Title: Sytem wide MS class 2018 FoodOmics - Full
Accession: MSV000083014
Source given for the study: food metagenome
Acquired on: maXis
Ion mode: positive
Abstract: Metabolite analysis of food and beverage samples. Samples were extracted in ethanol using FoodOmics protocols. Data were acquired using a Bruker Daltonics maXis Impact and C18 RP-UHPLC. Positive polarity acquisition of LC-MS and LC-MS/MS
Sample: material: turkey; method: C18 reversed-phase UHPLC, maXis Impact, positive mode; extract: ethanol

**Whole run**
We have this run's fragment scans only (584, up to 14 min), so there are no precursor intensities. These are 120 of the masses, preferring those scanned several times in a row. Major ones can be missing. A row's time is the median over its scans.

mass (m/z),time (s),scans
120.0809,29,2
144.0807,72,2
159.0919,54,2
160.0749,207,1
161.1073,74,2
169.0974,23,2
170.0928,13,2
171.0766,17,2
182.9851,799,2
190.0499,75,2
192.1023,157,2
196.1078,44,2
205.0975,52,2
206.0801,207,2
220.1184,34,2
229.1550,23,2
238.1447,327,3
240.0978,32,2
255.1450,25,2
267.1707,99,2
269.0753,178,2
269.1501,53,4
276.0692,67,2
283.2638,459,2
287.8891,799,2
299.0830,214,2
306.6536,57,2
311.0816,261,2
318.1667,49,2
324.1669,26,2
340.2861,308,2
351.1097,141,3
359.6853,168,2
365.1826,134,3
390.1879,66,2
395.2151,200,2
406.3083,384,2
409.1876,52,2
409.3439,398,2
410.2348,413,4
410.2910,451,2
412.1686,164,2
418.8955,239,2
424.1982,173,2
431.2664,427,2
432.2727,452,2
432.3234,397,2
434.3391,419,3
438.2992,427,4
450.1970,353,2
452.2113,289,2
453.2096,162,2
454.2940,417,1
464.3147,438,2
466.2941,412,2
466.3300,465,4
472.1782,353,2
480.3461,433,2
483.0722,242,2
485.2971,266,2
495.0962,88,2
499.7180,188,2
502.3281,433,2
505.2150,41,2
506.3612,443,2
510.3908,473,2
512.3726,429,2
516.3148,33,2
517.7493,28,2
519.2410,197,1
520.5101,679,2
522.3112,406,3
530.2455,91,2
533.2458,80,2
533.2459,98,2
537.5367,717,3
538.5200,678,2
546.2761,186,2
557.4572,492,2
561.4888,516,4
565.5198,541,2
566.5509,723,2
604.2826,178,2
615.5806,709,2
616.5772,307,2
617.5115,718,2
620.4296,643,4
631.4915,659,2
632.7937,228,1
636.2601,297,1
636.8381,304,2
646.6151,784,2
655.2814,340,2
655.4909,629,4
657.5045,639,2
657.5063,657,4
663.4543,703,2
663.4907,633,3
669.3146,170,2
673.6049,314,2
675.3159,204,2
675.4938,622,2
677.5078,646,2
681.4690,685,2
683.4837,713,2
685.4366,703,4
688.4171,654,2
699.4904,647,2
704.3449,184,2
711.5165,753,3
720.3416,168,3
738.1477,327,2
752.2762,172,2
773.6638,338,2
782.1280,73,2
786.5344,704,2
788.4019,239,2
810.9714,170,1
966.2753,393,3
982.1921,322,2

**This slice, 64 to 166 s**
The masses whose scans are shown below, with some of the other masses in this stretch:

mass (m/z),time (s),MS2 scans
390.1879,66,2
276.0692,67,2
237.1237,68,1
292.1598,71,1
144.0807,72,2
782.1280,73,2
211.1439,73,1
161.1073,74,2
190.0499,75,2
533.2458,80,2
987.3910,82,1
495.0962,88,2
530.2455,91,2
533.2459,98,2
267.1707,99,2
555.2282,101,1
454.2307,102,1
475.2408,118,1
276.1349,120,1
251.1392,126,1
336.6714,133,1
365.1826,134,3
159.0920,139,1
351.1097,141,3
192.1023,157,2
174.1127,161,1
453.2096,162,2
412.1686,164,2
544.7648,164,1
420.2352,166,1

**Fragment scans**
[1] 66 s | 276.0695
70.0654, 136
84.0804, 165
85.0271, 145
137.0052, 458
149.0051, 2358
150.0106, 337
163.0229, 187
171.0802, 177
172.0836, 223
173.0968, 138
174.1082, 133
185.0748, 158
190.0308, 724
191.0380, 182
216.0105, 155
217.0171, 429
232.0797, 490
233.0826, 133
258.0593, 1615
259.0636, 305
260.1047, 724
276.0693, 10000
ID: Ion C14H14NO3S+, likely [M+H]+ of C14H13NO3S; structure open.
Peaks: 70.0654 C4H8N+ | 137.0052 C7H5OS+ (C7H9NO2 lost) | 149.0051 C8H5OS+ (C6H9NO2 lost) | 171.0802 C12H11O+ (C2H3NO2S lost) | 173.0968 C12H13O+ (C2HNO2S lost) | 216.0105 C11H6NO2S+ (C3H8O lost) | 232.0797 C13H14NOS+ (CO2 lost) | 258.0593 C14H12NO2S+ (H2O lost) | 276.0693 C14H14NO3S+ (precursor)

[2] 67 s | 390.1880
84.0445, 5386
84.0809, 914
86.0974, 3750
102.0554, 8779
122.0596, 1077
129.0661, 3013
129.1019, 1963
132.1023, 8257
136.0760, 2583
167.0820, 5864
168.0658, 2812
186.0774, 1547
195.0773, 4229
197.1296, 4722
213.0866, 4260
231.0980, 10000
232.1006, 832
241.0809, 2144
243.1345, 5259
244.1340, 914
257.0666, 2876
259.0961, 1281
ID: Tentatively Glu-Glu-Ile, CCC(C)C(NC(=O)C(CCC(=O)O)NC(=O)C(N)CCC(=O)O)C(=O)O or a related isomer (C16H27N3O8, [M+H]+).
Peaks: 84.0445 C4H6NO+ | 84.0809 C5H10N+ | 86.0974 C5H12N+ | 102.0554 C4H8NO2+ | 122.0596 C7H8NO+ | 129.0661 C5H9N2O2+ | 129.1019 C6H13N2O+ | 132.1023 C6H14NO2+ | 136.0760 C8H10NO+ | 167.0820 C8H11N2O2+ | 168.0658 C8H10NO3+ | 195.0773 C9H11N2O3+ (C7H17NO5 lost) | 197.1296 C10H17N2O2+ (C6H11NO6 lost) | 213.0866 C9H13N2O4+ (C7H15NO4 lost) | 231.0980 C9H15N2O5+ (C7H13NO3 lost) | 241.0809 C10H13N2O5+ (C6H15NO3 lost) | 243.1345 C11H19N2O4+ (C5H9NO4 lost) | 244.1340 C15H18NO2+ | 257.0666 C11H13O7+ (C5H15N3O lost) | 259.0961 C15H15O4+

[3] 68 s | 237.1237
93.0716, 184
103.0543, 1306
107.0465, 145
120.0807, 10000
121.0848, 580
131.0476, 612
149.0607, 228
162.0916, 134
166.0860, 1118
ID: Ion C12H17N2O3+, likely [M+H]+ of C12H16N2O3; structure open. Class: Carboxylic acids and derivatives.
Peaks: 103.0543 C8H7+ (C4H10N2O3 lost) | 120.0807 C8H10N+ (C4H7NO3 lost) | 166.0860 C9H12NO2+ (C3H5NO lost)
Candidates for C12H16N2O3 [M+H]+, with the chance of each: 2-(ethylcarbamoylamino)-3-phenylpropanoic acid, CCNC(=O)NC(Cc1ccccc1)C(=O)O (0.14) | Ala-phe, CC(N)C(=O)NC(Cc1ccccc1)C(=O)O (0.11) | beta-Ala-Phe, NCCC(=O)NC(Cc1ccccc1)C(=O)O (0.05) | not listed (0.70)

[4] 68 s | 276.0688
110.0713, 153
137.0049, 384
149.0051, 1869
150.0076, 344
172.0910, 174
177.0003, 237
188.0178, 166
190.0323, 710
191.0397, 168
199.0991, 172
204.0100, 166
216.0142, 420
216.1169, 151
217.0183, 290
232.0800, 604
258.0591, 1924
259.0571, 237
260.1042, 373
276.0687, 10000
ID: Ion C14H14NO3S+, likely [M+H]+ of C14H13NO3S; structure open.
Peaks: 137.0049 C7H5OS+ (C7H9NO2 lost) | 149.0051 C8H5OS+ (C6H9NO2 lost) | 177.0003 C9H5O2S+ (C5H9NO lost) | 190.0323 C10H8NOS+ (C4H6O2 lost) | 217.0183 C11H7NO2S+• | 232.0800 C13H14NOS+ (CO2 lost) | 258.0591 C14H12NO2S+ (H2O lost) | 276.0687 C14H14NO3S+ (precursor)

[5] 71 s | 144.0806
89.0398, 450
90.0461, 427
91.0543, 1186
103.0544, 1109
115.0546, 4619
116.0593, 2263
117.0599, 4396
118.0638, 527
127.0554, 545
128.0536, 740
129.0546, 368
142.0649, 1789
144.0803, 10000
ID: The ion is C10H10N+.

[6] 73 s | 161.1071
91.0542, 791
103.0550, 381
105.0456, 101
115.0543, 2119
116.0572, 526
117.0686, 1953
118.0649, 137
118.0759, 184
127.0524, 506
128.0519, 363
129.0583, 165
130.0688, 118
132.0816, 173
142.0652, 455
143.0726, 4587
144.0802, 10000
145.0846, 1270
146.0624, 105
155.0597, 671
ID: The ion is C10H13N2+. Class: Indoles and derivatives.
Peaks: 91.0542 C7H7+ (C3H6N2 lost) | 115.0543 C9H7+ (CH6N2 lost) | 143.0726 C10H9N+• | 144.0802 C10H10N+ (NH3 lost)

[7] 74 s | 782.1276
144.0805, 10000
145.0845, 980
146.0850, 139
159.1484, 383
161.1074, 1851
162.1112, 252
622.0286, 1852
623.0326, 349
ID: Small ions: 161.1074 C10H13N2+, 144.0805 C10H10N+.

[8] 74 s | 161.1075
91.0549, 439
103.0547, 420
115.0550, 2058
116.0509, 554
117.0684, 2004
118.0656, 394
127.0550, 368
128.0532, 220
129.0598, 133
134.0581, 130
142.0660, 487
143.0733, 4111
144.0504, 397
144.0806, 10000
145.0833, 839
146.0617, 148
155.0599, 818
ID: [M+H]+ of C10H12N2, probably Tryptamine, NCCc1c[nH]c2ccccc12. Class: Indoles and derivatives.
Peaks: 91.0549 C7H7+ (C3H6N2 lost) | 103.0547 C8H7+ (C2H6N2 lost) | 115.0550 C9H7+ (CH6N2 lost) | 143.0733 C10H9N+• | 144.0806 C10H10N+ (NH3 lost)
Candidates for C10H12N2 [M+H]+, with the chance of each: Tryptamine, NCCc1c[nH]c2ccccc12 (0.83) | not listed (0.17)

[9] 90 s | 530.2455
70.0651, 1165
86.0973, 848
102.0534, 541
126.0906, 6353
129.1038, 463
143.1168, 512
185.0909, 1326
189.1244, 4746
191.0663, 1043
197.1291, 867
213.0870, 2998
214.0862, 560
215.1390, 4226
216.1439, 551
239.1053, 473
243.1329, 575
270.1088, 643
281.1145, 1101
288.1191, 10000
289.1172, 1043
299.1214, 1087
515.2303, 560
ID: Ion C22H36N5O10+, likely [M+H]+ of C22H35N5O10; structure open. A better scan would help confirm this.
Peaks: 70.0651 C4H8N+ | 86.0973 C5H12N+ | 126.0906 C7H12NO+ | 185.0909 C6H11N5O2+• | 189.1244 C8H17N2O3+ | 191.0663 C6H11N2O5+ | 197.1291 C10H17N2O2+ | 213.0870 C9H13N2O4+ | 214.0862 C13H12NO2+ | 215.1390 C10H19N2O3+ | 270.1088 C11H16N3O5+ | 281.1145 C13H17N2O5+ | 288.1191 C11H18N3O6+
Candidates for C22H35N5O10 [M+H]+, with the chance of each: CCC(C)C(NC(=O)C(N)CCC(=O)O)C(=O)N1CCCC1C(=O)NC(CC(=O)O)C(=O)NCC(=O)O (in silico) (0.06) | CC(C)CC(NC(=O)C(N)CCC(=O)O)C(=O)N1CCCC1C(=O)NC(CC(=O)O)C(=O)NCC(=O)O (in silico) (0.04) | not listed (0.90)

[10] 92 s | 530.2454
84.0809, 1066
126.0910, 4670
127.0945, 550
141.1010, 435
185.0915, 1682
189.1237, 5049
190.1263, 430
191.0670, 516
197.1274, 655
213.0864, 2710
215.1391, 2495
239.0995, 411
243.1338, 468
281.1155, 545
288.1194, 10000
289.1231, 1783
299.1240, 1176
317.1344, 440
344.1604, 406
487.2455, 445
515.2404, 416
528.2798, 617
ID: Ion C22H36N5O10+, likely [M+H]+ of C22H35N5O10; structure open. A better scan would help confirm this.
Peaks: 84.0809 C5H10N+ | 126.0910 C7H12NO+ | 185.0915 C8H13N2O3+ | 189.1237 C8H17N2O3+ | 191.0670 C6H11N2O5+ | 213.0864 C9H13N2O4+ | 215.1391 C10H19N2O3+ | 239.0995 C6H15N4O6+ | 243.1338 C11H19N2O4+ | 288.1194 C11H18N3O6+ | 299.1240 C13H19N2O6+ | 317.1344 C13H21N2O7+
Candidates for C22H35N5O10 [M+H]+, with the chance of each: CCC(C)C(NC(=O)C(N)CCC(=O)O)C(=O)N1CCCC1C(=O)NC(CC(=O)O)C(=O)NCC(=O)O (in silico) (0.06) | CC(C)CC(NC(=O)C(N)CCC(=O)O)C(=O)N1CCCC1C(=O)NC(CC(=O)O)C(=O)NCC(=O)O (in silico) (0.04) | not listed (0.90)

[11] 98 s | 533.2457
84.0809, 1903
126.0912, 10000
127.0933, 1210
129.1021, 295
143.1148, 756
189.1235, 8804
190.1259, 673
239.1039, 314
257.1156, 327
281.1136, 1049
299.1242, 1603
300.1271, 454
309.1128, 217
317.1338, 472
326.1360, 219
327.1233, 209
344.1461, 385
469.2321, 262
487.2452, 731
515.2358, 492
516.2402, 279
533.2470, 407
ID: Ion C22H37N4O11+, likely [M+H]+ of C22H36N4O11; structure open. Class: Carboxylic acids and derivatives.
Peaks: 84.0809 C5H10N+ | 126.0912 C7H12NO+ | 189.1235 C8H17N2O3+ | 281.1136 C13H17N2O5+ | 299.1242 C13H19N2O6+ | 317.1338 C13H21N2O7+ | 515.2358 C22H35N4O10+ (H2O lost) | 533.2470 C22H37N4O11+ (precursor)
Candidates for C22H36N4O11 [M+H]+, with the chance of each: CC(=O)NCCCCC(NC(=O)CC(O)(CC(=O)NC(CCCCNC(C)=O)C(=O)O)C(=O)O)C(=O)O (in silico) (0.18) | not listed (0.82)

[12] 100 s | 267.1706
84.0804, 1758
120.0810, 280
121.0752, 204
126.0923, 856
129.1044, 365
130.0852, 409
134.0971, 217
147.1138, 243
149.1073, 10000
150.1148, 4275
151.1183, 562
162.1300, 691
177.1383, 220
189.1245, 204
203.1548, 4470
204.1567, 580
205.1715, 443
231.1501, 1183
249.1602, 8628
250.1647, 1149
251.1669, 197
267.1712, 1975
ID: Formula only (level 4): ion C14H23N2O3+; adduct uncertain.
Peaks: 84.0804 C5H10N+ (C9H13NO3 lost) | 126.0923 C7H12NO+ (C7H11NO2 lost) | 149.1073 C9H13N2+ (C5H10O3 lost) | 150.1148 C9H14N2+• | 203.1548 C13H19N2+ (CH2O2 + H2O lost) | 231.1501 C14H19N2O+ (2 H2O lost) | 249.1602 C14H21N2O2+ (H2O lost) | 267.1712 C14H23N2O3+ (precursor)

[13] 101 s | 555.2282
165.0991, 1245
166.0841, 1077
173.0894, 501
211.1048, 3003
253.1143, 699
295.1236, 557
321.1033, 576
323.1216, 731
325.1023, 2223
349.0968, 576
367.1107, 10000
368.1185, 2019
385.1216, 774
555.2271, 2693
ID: Comes out with scan 11, and the two masses fit one molecule, C22H36N4O11, as [M+H]+ there and [M+Na]+ here. So this ion is probably C22H36N4NaO11+.
Peaks: 166.0841 C7H13NNaO2+ | 173.0894 C5H14N2NaO3+ | 253.1143 C7H17N4O6+ | 349.0968 C9H18N4NaO9+ | 555.2271 C22H36N4NaO11+ (precursor)
Candidates for C22H36N4O11 [M+Na]+, with the chance of each: CC(=O)NCCCCC(NC(=O)CC(O)(CC(=O)NC(CCCCNC(C)=O)C(=O)O)C(=O)O)C(=O)O (in silico) (0.20) | not listed (0.80)

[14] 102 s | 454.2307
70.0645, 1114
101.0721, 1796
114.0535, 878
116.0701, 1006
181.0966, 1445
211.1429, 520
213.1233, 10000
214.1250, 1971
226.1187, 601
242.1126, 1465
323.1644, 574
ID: Ion C20H32N5O7+, likely [M+H]+ of C20H31N5O7; structure open.
Peaks: 70.0645 C4H8N+ | 116.0701 C5H10NO2+ | 181.0966 C9H13N2O2+ | 213.1233 C10H17N2O3+ | 226.1187 C10H16N3O3+ | 242.1126 C10H16N3O4+
Candidates for C20H31N5O7 [M+H]+, with the chance of each: CC(=O)NC(C)C(=O)NC(CCC(N)=O)C(=O)N1CCCC1C(=O)N1CCCC1C(=O)O (in silico) (0.20) | not listed (0.80)

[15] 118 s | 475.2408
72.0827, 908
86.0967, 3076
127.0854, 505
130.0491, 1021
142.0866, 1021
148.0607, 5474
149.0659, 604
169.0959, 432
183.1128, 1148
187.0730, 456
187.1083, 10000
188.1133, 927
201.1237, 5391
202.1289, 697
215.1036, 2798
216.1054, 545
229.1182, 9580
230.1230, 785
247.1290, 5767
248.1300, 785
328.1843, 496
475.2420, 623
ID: Ion C20H35N4O9+, likely [M+H]+ of C20H34N4O9; structure open. Class: Polypeptides.
Peaks: 86.0967 C5H12N+ | 130.0491 C5H8NO3+ | 142.0866 C7H12NO2+ | 148.0607 C5H10NO4+ | 183.1128 C9H15N2O2+ | 187.1083 C8H15N2O3+ | 201.1237 C9H17N2O3+ | 215.1036 C9H15N2O4+ | 229.1182 C10H17N2O4+ | 247.1290 C10H19N2O5+ | 475.2420 C20H35N4O9+ (precursor)

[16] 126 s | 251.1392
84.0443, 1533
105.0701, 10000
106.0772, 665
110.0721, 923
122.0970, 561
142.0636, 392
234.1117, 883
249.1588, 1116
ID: Ion C13H19N2O3+, likely [M+H]+ of C13H18N2O3; structure open. Class: Carboxylic acids and derivatives.
Peaks: 84.0443 C4H6NO+ (C9H13NO2 lost) | 105.0701 C8H9+ (C5H10N2O3 lost) | 122.0970 C8H12N+ (C5H7NO3 lost) | 234.1117 C13H16NO3+ (NH3 lost)
Candidates for C13H18N2O3 [M+H]+, with the chance of each: 2-amino-5-oxo-5-(2-phenylethylamino)pentanoic acid, NC(CCC(=O)NCCc1ccccc1)C(=O)O (in silico) (0.23) | not listed (0.77)

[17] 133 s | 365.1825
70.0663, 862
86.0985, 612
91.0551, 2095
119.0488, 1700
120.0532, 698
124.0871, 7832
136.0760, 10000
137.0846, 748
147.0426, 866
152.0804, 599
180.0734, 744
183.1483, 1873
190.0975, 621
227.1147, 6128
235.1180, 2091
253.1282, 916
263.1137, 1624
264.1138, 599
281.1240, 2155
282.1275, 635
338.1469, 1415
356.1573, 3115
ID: Small ions: 136.0760 C8H10NO+, 91.0551 C7H7+. Tentative formulas, best first: C17H25N4O5+ 0.10.

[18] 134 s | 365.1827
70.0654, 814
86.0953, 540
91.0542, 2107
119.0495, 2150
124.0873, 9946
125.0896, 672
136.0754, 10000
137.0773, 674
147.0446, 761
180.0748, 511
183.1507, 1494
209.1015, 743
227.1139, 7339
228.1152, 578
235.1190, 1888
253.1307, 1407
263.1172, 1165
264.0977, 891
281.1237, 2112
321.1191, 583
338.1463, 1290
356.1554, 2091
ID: Small ions: 91.0542 C7H7+, 70.0654 C4H8N+.

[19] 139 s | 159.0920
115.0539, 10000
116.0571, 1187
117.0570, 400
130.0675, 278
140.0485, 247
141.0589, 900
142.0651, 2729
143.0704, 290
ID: Ion C10H11N2+, likely [M+H]+ of C10H10N2; structure open.
Peaks: 115.0539 C9H7+ (CH4N2 lost) | 142.0651 C10H8N+ (NH3 lost)

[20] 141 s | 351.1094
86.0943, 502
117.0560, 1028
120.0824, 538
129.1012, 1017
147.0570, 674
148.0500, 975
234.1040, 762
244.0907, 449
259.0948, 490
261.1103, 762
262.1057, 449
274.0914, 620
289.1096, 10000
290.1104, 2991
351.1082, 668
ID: Tentative formulas, best first: C18H18ClF2N2O+ 0.35.

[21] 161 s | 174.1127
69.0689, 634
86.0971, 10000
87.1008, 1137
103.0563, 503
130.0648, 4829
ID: Ion C8H16NO3+, likely [M+H]+ of C8H15NO3; structure open. Class: Carboxylic acids and derivatives.
Peaks: 86.0971 C5H12N+ (C3H4O3 lost)
Candidates for C8H15NO3 [M+H]+, with the chance of each: N-acetyl-l-leucine, CC(=O)NC(CC(C)C)C(=O)O (0.32) | N-Acetyl-allo-isoleucine, CCC(C)C(NC(C)=O)C(=O)O (0.16) | N-acetyl-d-norleucine, CCCCC(NC(C)=O)C(=O)O (0.06) | not listed (0.46)

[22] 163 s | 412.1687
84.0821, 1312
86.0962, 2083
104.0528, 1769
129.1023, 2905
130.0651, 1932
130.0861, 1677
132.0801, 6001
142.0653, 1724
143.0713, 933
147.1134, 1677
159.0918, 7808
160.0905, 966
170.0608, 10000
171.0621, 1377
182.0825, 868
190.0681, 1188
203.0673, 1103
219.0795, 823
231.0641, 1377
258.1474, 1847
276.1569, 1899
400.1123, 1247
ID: Small ions: 159.0918 C10H11N2+, 142.0653 C10H8N+, 132.0801 C9H10N+, 130.0651 C9H8N+, 86.0962 C5H12N+.

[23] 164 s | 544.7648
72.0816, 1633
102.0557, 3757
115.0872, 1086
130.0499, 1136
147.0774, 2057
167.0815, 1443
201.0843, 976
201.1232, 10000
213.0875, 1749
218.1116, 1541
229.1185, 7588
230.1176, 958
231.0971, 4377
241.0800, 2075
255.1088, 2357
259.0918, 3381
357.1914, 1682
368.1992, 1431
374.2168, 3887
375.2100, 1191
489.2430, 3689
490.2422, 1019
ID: Small ions: 130.0499 C5H8NO3+, 115.0872 C5H11N2O+, 102.0557 C4H8NO2+, 72.0816 C4H10N+.

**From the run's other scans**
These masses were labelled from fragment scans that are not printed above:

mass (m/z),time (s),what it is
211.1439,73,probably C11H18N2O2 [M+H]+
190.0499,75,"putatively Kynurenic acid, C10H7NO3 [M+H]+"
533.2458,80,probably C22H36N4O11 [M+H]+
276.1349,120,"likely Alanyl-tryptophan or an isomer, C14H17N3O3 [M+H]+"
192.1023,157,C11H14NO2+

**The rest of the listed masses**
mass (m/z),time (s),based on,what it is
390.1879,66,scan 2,"tentatively Glu-Glu-Ile or an isomer, C16H27N3O8 [M+H]+"
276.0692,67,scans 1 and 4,probably C14H13NO3S [M+H]+
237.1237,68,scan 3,probably C12H16N2O3 [M+H]+
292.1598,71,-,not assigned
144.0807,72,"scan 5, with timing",probably [M+H-NH3]+ of the molecule that gives 161.1073 (likely Tryptamine)
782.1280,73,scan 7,not assigned
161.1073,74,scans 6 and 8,"likely Tryptamine, C10H12N2 [M+H]+"
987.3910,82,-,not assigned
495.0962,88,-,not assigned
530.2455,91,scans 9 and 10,probably C22H35N5O10 [M+H]+
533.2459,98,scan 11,probably C22H36N4O11 [M+H]+
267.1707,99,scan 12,C14H23N2O3+
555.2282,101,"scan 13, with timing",probably [M+Na]+ of the molecule that gives 533.2459 (C22H36N4O11)
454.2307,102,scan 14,probably C20H31N5O7 [M+H]+
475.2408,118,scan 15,probably C20H34N4O9 [M+H]+
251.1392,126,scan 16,probably C13H18N2O3 [M+H]+
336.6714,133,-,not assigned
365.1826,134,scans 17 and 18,not assigned
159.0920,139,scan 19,probably C10H10N2 [M+H]+
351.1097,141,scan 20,not assigned
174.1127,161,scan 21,probably C8H15NO3 [M+H]+
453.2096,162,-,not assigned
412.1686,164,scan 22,not assigned
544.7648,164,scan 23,not assigned
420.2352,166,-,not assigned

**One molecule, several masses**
- At 74 s, 2 masses probably come from one molecule, likely Tryptamine (C10H12N2): 161.1073 [M+H]+ and 144.0807 [M+H-NH3]+.
- At 98 s, 2 masses probably come from one molecule, C22H36N4O11: 533.2459 [M+H]+ and 555.2282 [M+Na]+.